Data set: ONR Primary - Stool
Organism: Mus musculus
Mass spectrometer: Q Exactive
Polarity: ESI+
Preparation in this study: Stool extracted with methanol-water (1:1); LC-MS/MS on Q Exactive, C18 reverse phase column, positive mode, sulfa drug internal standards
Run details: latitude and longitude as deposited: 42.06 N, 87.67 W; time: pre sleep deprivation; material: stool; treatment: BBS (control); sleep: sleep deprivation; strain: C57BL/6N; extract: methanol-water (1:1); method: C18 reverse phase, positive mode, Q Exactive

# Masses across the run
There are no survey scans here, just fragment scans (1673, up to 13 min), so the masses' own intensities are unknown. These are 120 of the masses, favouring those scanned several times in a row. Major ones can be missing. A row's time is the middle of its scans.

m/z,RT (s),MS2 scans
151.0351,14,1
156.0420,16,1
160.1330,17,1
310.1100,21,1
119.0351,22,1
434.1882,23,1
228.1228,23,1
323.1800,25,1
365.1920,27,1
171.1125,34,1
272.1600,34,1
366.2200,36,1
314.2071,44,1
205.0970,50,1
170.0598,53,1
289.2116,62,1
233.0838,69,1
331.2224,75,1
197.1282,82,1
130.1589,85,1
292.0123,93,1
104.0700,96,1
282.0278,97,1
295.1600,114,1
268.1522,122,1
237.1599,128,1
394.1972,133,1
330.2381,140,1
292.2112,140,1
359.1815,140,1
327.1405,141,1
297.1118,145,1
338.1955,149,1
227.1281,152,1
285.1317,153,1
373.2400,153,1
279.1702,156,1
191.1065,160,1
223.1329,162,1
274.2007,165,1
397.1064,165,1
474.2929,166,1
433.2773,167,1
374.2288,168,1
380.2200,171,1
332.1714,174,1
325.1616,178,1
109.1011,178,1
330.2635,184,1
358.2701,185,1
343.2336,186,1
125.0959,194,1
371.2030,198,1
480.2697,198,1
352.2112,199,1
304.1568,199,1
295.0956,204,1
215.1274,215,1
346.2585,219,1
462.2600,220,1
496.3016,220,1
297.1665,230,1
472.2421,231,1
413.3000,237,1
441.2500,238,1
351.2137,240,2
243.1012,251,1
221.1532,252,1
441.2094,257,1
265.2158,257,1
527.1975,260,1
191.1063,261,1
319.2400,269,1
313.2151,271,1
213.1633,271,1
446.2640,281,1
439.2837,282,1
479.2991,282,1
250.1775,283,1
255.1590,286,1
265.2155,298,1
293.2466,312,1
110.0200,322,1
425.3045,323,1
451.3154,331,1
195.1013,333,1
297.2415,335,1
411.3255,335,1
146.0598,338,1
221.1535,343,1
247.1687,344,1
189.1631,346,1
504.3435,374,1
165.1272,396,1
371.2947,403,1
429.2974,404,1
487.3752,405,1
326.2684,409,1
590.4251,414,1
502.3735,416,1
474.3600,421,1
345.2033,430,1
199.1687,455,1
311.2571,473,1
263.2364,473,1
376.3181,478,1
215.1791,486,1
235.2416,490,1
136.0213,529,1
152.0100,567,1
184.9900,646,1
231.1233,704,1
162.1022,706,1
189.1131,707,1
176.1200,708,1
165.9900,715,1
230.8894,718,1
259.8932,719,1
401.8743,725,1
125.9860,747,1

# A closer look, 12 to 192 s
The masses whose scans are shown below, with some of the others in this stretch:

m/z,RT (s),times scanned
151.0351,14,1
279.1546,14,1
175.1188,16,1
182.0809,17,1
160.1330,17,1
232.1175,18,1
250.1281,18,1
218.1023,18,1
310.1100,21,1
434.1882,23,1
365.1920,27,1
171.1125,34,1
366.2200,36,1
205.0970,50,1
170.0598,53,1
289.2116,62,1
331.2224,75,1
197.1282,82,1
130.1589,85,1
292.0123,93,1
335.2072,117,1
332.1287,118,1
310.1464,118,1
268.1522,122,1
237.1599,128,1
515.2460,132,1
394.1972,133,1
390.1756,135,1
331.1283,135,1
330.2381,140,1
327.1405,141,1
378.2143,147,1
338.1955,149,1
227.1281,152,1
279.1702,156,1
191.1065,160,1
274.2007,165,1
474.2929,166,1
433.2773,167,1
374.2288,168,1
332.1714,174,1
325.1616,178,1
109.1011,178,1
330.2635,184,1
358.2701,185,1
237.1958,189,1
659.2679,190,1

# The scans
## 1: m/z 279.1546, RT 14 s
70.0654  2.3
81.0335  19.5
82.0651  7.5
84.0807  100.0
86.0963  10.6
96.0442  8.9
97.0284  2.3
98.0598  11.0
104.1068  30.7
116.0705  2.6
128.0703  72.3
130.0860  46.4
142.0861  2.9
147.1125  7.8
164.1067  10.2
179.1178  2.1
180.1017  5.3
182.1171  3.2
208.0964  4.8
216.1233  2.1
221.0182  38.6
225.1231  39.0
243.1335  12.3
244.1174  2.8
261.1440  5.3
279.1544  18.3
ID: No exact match. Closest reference: fructosyl-lysine, NC(CCCCNCC(=O)C(O)C(O)C(O)CO)C(=O)O ([M+H]+ 309.1656), shifted by -30.0106 (-CH2O). So [M+H]+ of C11H22N2O6. Treat the relationship as a lead only.
Peaks:
- m/z 70.0654 C4H8N+
- m/z 81.0335 C5H5O+
- m/z 82.0651 C5H8N+
- m/z 84.0807 C5H10N+
- m/z 86.0963 C5H12N+
- m/z 96.0442 C5H6NO+
- m/z 97.0284 C5H5O2+
- m/z 98.0598 C5H8NO+
- m/z 116.0705 C5H10NO2+
- m/z 128.0703 C6H10NO2+
- m/z 130.0860 C6H12NO2+
- m/z 142.0861 C7H12NO2+
- m/z 147.1125 C6H15N2O2+
- m/z 164.1067 C10H14NO+
- m/z 179.1178 C10H15N2O+
- m/z 180.1017 C10H14NO2+
- m/z 182.1171 C10H16NO2+
- m/z 208.0964 C11H14NO3+
- m/z 225.1231 C11H17N2O3+ loss of 3 H2O
- m/z 243.1335 C11H19N2O4+ loss of 2 H2O
- m/z 261.1440 C11H21N2O5+ loss of H2O
- m/z 279.1544 C11H23N2O6+ precursor

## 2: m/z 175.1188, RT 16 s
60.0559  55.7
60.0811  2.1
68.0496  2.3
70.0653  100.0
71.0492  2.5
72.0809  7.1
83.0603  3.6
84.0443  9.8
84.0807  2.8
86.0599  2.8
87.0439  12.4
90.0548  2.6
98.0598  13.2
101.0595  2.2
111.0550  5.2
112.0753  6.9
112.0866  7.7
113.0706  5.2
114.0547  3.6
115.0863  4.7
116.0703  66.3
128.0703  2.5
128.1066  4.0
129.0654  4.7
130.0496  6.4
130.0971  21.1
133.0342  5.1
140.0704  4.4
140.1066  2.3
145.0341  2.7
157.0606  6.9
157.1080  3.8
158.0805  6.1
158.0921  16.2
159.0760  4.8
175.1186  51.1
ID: C6H14N4O2, [M+H]+: Arginine or an isomer (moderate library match). N=C(N)NCCCC(N)C(=O)O.
Peaks:
- m/z 70.0653 C4H8N+
- m/z 71.0492 C4H7O+
- m/z 72.0809 C4H10N+
- m/z 98.0598 C5H8NO+ loss of CH7N3O
- m/z 112.0866 C5H10N3+ loss of CH5NO2
- m/z 113.0706 C5H9N2O+ loss of CH6N2O
- m/z 115.0863 C5H11N2O+ loss of CH4N2O
- m/z 116.0703 C5H10NO2+ loss of CH5N3
- m/z 130.0971 C5H12N3O+ loss of CH3NO
- m/z 157.1080 C6H13N4O+ loss of H2O
- m/z 158.0921 C6H12N3O2+ loss of NH3
- m/z 175.1186 C6H15N4O2+ precursor

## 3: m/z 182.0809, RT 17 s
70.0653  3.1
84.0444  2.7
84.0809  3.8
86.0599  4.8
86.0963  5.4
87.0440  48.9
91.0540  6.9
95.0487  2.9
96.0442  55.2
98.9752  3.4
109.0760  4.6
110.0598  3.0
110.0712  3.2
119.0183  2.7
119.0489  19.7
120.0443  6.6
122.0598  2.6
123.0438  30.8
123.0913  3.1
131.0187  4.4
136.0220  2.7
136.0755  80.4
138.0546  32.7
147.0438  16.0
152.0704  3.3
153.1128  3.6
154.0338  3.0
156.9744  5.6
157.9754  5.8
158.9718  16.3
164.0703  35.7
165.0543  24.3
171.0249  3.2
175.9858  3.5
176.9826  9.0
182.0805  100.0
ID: Ion formula C9H12NO3+; adduct and structure open. Confidence 1.00.
Peaks:
- m/z 84.0809 C5H10N+ loss of C4H2O3
- m/z 86.0599 C4H8NO+ loss of C5H4O2
- m/z 87.0440 C4H7O2+ loss of C5H5NO
- m/z 91.0540 C7H7+ loss of C2H5NO3
- m/z 96.0442 C5H6NO+ loss of C4H6O2
- m/z 119.0489 C8H7O+ loss of CH5NO2
- m/z 120.0443 C7H6NO+ loss of C2H6O2
- m/z 123.0438 C7H7O2+ loss of C2H5NO
- m/z 136.0755 C8H10NO+ loss of CH2O2
- m/z 138.0546 C7H8NO2+ loss of C2H4O
- m/z 147.0438 C9H7O2+ loss of H2O + NH3
- m/z 152.0704 C8H10NO2+ loss of CH2O
- m/z 164.0703 C9H10NO2+ loss of H2O
- m/z 165.0543 C9H9O3+ loss of NH3
- m/z 182.0805 C9H12NO3+ precursor

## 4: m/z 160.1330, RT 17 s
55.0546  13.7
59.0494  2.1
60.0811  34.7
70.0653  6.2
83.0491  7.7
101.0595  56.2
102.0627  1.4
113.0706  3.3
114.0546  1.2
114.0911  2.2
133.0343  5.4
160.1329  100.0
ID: Ion formula C8H18NO2+; adduct and structure open. Confidence 1.00.
Peaks:
- m/z 55.0546 C4H7+
- m/z 60.0811 C3H10N+
- m/z 70.0653 C4H8N+ loss of C4H10O2
- m/z 83.0491 C5H7O+
- m/z 101.0595 C5H9O2+ loss of C3H9N
- m/z 160.1329 C8H18NO2+ precursor

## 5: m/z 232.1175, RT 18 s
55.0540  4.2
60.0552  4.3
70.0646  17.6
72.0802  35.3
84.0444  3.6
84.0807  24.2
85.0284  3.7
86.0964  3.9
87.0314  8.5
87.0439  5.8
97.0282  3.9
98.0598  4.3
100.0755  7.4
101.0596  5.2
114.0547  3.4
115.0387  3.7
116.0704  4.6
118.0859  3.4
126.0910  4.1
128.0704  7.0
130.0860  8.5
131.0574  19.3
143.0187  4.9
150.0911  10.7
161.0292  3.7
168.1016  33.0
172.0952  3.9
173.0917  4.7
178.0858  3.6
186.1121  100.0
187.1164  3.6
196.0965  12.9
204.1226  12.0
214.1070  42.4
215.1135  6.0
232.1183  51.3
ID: Ion formula C10H18NO5+; adduct and structure open. Confidence 0.99.
Peaks:
- m/z 55.0540 C4H7+
- m/z 70.0646 C4H8N+
- m/z 72.0802 C4H10N+
- m/z 84.0807 C5H10N+
- m/z 87.0439 C4H7O2+
- m/z 98.0598 C5H8NO+
- m/z 100.0755 C5H10NO+
- m/z 101.0596 C5H9O2+
- m/z 116.0704 C5H10NO2+
- m/z 126.0910 C7H12NO+
- m/z 128.0704 C6H10NO2+
- m/z 130.0860 C6H12NO2+
- m/z 150.0911 C9H12NO+
- m/z 168.1016 C9H14NO2+ loss of CH2O2 + H2O
- m/z 186.1121 C9H16NO3+ loss of CH2O2
- m/z 196.0965 C10H14NO3+ loss of 2 H2O
- m/z 204.1226 C9H18NO4+ loss of CO
- m/z 214.1070 C10H16NO4+ loss of H2O
- m/z 232.1183 C10H18NO5+ precursor

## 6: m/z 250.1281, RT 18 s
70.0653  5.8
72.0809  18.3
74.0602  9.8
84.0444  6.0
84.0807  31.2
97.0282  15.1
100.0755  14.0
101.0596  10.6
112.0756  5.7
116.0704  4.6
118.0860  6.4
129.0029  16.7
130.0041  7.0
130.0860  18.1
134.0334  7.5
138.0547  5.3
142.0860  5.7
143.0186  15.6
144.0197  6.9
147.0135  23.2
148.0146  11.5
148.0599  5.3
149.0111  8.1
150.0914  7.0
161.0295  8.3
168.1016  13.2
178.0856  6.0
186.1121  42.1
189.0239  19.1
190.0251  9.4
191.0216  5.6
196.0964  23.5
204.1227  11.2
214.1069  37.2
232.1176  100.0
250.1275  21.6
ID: Ion C10H20NO6+, likely [M+H]+ of C10H19NO6; structure open. Confidence 0.89.
Peaks:
- m/z 70.0653 C4H8N+
- m/z 72.0809 C4H10N+
- m/z 74.0602 C3H8NO+
- m/z 84.0444 C4H6NO+
- m/z 84.0807 C5H10N+
- m/z 97.0282 C5H5O2+
- m/z 100.0755 C5H10NO+
- m/z 101.0596 C5H9O2+
- m/z 112.0756 C6H10NO+
- m/z 116.0704 C5H10NO2+
- m/z 118.0860 C5H12NO2+
- m/z 130.0860 C6H12NO2+
- m/z 138.0547 C7H8NO2+
- m/z 142.0860 C7H12NO2+
- m/z 148.0599 C5H10NO4+
- m/z 150.0914 C9H12NO+
- m/z 168.1016 C9H14NO2+
- m/z 178.0856 C10H12NO2+
- m/z 186.1121 C9H16NO3+ loss of CH2O2 + H2O
- m/z 196.0964 C10H14NO3+ loss of 3 H2O
- m/z 204.1227 C9H18NO4+ loss of CH2O2
- m/z 214.1069 C10H16NO4+ loss of 2 H2O
- m/z 232.1176 C10H18NO5+ loss of H2O
- m/z 250.1275 C10H20NO6+ precursor
Ranked candidates for C10H19NO6 [M+H]+:
- CC(C)C(NCC1(O)OCC(O)C1O)C(=O)O (in silico) (0.12)
- CC(C)C(NCC(=O)C(O)C(O)CO)C(=O)O (0.08)
- not listed (0.80)

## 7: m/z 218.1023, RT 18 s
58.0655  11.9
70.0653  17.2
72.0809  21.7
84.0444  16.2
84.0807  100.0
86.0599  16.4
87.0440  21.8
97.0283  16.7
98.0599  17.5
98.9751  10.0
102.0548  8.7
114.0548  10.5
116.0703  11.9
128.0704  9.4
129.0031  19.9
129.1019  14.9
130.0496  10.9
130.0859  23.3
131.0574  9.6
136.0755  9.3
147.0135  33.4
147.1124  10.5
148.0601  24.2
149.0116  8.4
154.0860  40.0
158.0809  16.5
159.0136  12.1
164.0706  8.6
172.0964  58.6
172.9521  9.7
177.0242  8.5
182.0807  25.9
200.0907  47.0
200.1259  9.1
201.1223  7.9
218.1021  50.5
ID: Ion formula C9H16NO5+; adduct and structure open. Confidence 0.99.
Peaks:
- m/z 58.0655 C3H8N+
- m/z 70.0653 C4H8N+
- m/z 72.0809 C4H10N+
- m/z 84.0444 C4H6NO+
- m/z 84.0807 C5H10N+
- m/z 86.0599 C4H8NO+
- m/z 87.0440 C4H7O2+
- m/z 97.0283 C5H5O2+
- m/z 98.0599 C5H8NO+
- m/z 102.0548 C4H8NO2+
- m/z 114.0548 C5H8NO2+
- m/z 116.0703 C5H10NO2+
- m/z 128.0704 C6H10NO2+ loss of C3H6O3
- m/z 130.0496 C5H8NO3+ loss of C4H8O2
- m/z 130.0859 C6H12NO2+ loss of C3H4O3
- m/z 136.0755 C8H10NO+
- m/z 148.0601 C5H10NO4+ loss of C4H6O
- m/z 154.0860 C8H12NO2+ loss of CH2O2 + H2O
- m/z 158.0809 C7H12NO3+ loss of C2H4O2
- m/z 164.0706 C9H10NO2+ loss of 3 H2O
- m/z 172.0964 C8H14NO3+ loss of CH2O2
- m/z 182.0807 C9H12NO3+ loss of 2 H2O
- m/z 200.0907 C9H14NO4+ loss of H2O
- m/z 218.1021 C9H16NO5+ precursor

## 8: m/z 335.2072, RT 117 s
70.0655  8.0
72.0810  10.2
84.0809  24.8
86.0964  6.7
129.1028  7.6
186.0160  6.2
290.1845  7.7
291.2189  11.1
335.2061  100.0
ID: Ion C17H27N4O3+, likely [M+H]+ of C17H26N4O3; structure open. This scan alone may not settle the call. Confidence 0.71.
Peaks:
- m/z 70.0655 C4H8N+
- m/z 72.0810 C4H10N+
- m/z 84.0809 C5H10N+
- m/z 86.0964 C5H12N+
- m/z 129.1028 C6H13N2O+
- m/z 335.2061 C17H27N4O3+ precursor

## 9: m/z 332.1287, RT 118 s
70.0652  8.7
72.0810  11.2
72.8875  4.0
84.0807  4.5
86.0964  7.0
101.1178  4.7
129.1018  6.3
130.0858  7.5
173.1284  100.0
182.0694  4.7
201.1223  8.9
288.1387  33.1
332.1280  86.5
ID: Best ion formula, uncertain: C16H23NNaO3S+. Another ion of the same compound would help confirm this.

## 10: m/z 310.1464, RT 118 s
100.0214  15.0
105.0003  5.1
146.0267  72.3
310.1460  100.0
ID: Best ion formula, uncertain: C16H24NO3S+. This scan alone may not settle the call. Confidence 0.76.
Peaks:
- m/z 100.0214 C4H6NS+
- m/z 105.0003 C3H5O2S+
- m/z 146.0267 C5H8NO2S+
- m/z 310.1460 C16H24NO3S+ precursor

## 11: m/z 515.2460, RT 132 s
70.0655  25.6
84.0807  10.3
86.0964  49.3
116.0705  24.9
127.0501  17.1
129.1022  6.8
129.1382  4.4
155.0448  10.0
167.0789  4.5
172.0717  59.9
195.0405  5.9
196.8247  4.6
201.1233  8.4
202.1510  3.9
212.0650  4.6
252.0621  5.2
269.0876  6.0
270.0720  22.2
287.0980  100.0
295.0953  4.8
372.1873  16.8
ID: Ion C21H35N6O9+, likely [M+H]+ of C21H34N6O9; structure open. Confidence 0.95.
Peaks:
- m/z 70.0655 C4H8N+
- m/z 84.0807 C5H10N+
- m/z 86.0964 C5H12N+
- m/z 116.0705 C5H10NO2+
- m/z 127.0501 C5H7N2O2+
- m/z 129.1022 C6H13N2O+
- m/z 129.1382 C7H17N2+
- m/z 155.0448 C6H7N2O3+
- m/z 172.0717 C6H10N3O3+
- m/z 201.1233 C9H17N2O3+
- m/z 252.0621 C10H10N3O5+
- m/z 269.0876 C10H13N4O5+
- m/z 270.0720 C10H12N3O6+
- m/z 287.0980 C10H15N4O6+
- m/z 372.1873 C15H26N5O6+

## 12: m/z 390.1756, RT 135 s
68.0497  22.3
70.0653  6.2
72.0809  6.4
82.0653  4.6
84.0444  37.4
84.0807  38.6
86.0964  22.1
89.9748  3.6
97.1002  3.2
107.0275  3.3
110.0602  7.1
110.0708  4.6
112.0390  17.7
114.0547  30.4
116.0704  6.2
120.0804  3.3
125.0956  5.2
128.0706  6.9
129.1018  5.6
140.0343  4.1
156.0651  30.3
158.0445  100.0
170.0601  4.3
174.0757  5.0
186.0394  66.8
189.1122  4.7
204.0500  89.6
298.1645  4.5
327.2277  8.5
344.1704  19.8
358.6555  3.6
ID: Best ion formula, uncertain: C17H28NO9+. Confidence 0.52.
Peaks:
- m/z 68.0497 C4H6N+
- m/z 70.0653 C4H8N+
- m/z 72.0809 C4H10N+
- m/z 82.0653 C5H8N+
- m/z 84.0444 C4H6NO+
- m/z 84.0807 C5H10N+
- m/z 86.0964 C5H12N+
- m/z 110.0602 C6H8NO+
- m/z 112.0390 C5H6NO2+
- m/z 114.0547 C5H8NO2+
- m/z 116.0704 C5H10NO2+
- m/z 125.0956 C8H13O+
- m/z 128.0706 C6H10NO2+
- m/z 140.0343 C6H6NO3+
- m/z 156.0651 C7H10NO3+
- m/z 158.0445 C6H8NO4+
- m/z 170.0601 C11H8NO+
- m/z 174.0757 C7H12NO4+
- m/z 186.0394 C7H8NO5+
- m/z 189.1122 C9H17O4+
- m/z 204.0500 C7H10NO6+
- m/z 298.1645 C15H24NO5+ loss of C2H4O4
- m/z 344.1704 C16H26NO7+ loss of CH2O2

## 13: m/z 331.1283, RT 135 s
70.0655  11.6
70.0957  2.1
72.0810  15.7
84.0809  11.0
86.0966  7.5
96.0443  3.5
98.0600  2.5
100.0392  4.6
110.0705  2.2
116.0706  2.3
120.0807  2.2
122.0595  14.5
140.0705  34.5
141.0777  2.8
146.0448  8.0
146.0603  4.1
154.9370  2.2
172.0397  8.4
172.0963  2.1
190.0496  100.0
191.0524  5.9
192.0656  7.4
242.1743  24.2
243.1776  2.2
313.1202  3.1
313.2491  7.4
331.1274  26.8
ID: Ion C17H19N2O5+; neutral C17H18N2O5, RDBE 10; structure open.
Peaks:
- m/z 70.0655 C4H8N+
- m/z 72.0810 C4H10N+
- m/z 84.0809 C5H10N+
- m/z 86.0966 C5H12N+
- m/z 100.0392 C4H6NO2+
- m/z 122.0595 C7H8NO+
- m/z 140.0705 C7H10NO2+
- m/z 146.0448 C5H8NO4+
- m/z 146.0603 C9H8NO+
- m/z 172.0397 C10H6NO2+
- m/z 190.0496 C10H8NO3+
- m/z 192.0656 C10H10NO3+
- m/z 331.1274 C17H19N2O5+ precursor

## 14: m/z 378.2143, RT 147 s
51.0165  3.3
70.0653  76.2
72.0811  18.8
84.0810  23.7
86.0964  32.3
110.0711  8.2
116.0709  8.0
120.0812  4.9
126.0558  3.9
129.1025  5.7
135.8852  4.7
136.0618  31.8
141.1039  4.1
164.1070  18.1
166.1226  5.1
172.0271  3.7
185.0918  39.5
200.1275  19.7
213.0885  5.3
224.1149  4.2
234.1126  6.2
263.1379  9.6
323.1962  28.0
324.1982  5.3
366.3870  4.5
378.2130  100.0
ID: Low-mass fragments fit 166.1226 C10H16NO+, 164.1070 C10H14NO+, 136.0618 C5H6N5+, 129.1025 C6H13N2O+, 120.0812 C8H10N+, 116.0709 C5H10NO2+, 110.0711 C5H8N3+, 86.0964 C5H12N+, 84.0810 C5H10N+, 72.0811 C4H10N+, 70.0653 C4H8N+.

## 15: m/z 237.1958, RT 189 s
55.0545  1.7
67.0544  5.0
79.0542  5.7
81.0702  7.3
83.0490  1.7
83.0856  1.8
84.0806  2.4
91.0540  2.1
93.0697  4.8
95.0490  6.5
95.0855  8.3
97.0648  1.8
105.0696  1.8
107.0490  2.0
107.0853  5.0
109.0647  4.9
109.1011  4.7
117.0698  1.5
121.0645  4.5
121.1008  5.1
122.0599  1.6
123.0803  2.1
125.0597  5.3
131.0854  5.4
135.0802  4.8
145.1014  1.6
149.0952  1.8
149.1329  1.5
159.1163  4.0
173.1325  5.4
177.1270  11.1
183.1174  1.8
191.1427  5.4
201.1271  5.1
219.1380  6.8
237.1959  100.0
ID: Best ion formula, uncertain: C14H25N2O+. Another ion of the same compound would help confirm this. Confidence 0.85.
Peaks:
- m/z 55.0545 C4H7+
- m/z 67.0544 C5H7+
- m/z 79.0542 C6H7+
- m/z 81.0702 C6H9+
- m/z 83.0490 C5H7O+
- m/z 83.0856 C6H11+
- m/z 84.0806 C5H10N+
- m/z 91.0540 C7H7+
- m/z 93.0697 C7H9+
- m/z 95.0490 C6H7O+
- m/z 95.0855 C7H11+
- m/z 97.0648 C6H9O+
- m/z 105.0696 C8H9+
- m/z 107.0490 C7H7O+
- m/z 107.0853 C8H11+
- m/z 109.0647 C7H9O+
- m/z 109.1011 C8H13+
- m/z 117.0698 C9H9+
- m/z 121.0645 C8H9O+
- m/z 121.1008 C9H13+
- m/z 122.0599 C7H8NO+
- m/z 123.0803 C8H11O+
- m/z 135.0802 C9H11O+
- m/z 145.1014 C11H13+
- m/z 149.0952 C10H13O+ loss of C4H12N2
- m/z 149.1329 C11H17+ loss of C3H8N2O
- m/z 159.1163 C12H15+
- m/z 173.1325 C13H17+
- m/z 177.1270 C12H17O+ loss of C2H8N2
- m/z 191.1427 C13H19O+ loss of CH6N2
- m/z 237.1959 C14H25N2O+ precursor

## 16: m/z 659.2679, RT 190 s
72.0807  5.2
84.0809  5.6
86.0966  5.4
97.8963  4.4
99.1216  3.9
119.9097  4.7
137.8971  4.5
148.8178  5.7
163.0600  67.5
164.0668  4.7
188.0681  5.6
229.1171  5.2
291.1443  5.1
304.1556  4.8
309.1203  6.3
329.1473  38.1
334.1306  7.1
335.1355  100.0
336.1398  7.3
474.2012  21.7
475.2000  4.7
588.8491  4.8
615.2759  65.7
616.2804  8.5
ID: Best ion formula, uncertain: C33H40N4NaO9+. Confidence 0.74.
Peaks:
- m/z 72.0807 C4H10N+
- m/z 84.0809 C5H10N+
- m/z 86.0966 C5H12N+
- m/z 163.0600 C6H11O5+
- m/z 164.0668 C4H10N3O4+
- m/z 188.0681 C9H11NNaO2+
- m/z 229.1171 C10H17N2O4+
- m/z 309.1203 C16H18N2NaO3+
- m/z 329.1473 C16H22N2NaO4+
- m/z 334.1306 C21H17N3Na+
- m/z 615.2759 C32H40N4NaO7+ loss of CO2

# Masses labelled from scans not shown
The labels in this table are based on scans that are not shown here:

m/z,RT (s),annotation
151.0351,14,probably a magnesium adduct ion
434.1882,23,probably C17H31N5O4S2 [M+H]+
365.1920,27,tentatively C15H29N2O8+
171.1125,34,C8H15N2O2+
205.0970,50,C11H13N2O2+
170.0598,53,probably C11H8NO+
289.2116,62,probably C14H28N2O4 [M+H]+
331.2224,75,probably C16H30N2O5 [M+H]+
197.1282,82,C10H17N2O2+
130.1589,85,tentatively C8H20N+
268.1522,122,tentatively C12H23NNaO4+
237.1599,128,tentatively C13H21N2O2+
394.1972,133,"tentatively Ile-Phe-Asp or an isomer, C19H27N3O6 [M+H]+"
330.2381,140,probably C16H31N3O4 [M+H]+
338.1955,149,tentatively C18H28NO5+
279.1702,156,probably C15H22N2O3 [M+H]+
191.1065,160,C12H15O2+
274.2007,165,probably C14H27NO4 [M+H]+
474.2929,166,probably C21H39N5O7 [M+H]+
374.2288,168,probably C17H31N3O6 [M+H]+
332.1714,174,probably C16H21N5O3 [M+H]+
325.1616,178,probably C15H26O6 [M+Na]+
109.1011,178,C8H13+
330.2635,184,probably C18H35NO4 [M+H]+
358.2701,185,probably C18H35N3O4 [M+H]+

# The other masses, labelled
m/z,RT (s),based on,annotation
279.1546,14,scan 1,probably C11H22N2O6 [M+H]+
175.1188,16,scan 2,"tentatively Arginine or an isomer, C6H14N4O2 [M+H]+"
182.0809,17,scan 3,C9H12NO3+
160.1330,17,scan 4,C8H18NO2+
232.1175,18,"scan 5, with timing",probably [M+H-H2O]+ of the molecule that gives 250.1281 (C10H19NO6)
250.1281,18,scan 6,probably C10H19NO6 [M+H]+
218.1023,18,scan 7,C9H16NO5+
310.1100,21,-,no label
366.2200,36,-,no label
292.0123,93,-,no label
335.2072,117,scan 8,probably C17H26N4O3 [M+H]+
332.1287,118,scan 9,tentatively C16H23NNaO3S+
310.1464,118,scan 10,tentatively C16H24NO3S+
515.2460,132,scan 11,probably C21H34N6O9 [M+H]+
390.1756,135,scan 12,tentatively C17H28NO9+
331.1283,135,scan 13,C17H19N2O5+
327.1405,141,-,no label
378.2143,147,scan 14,no label
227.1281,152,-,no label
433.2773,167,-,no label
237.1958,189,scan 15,tentatively C14H25N2O+
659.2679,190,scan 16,tentatively C33H40N4NaO9+

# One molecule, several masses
- At 18 s, 2 masses probably come from one molecule, C10H19NO6: 250.1281 [M+H]+ and 232.1175 [M+H-H2O]+.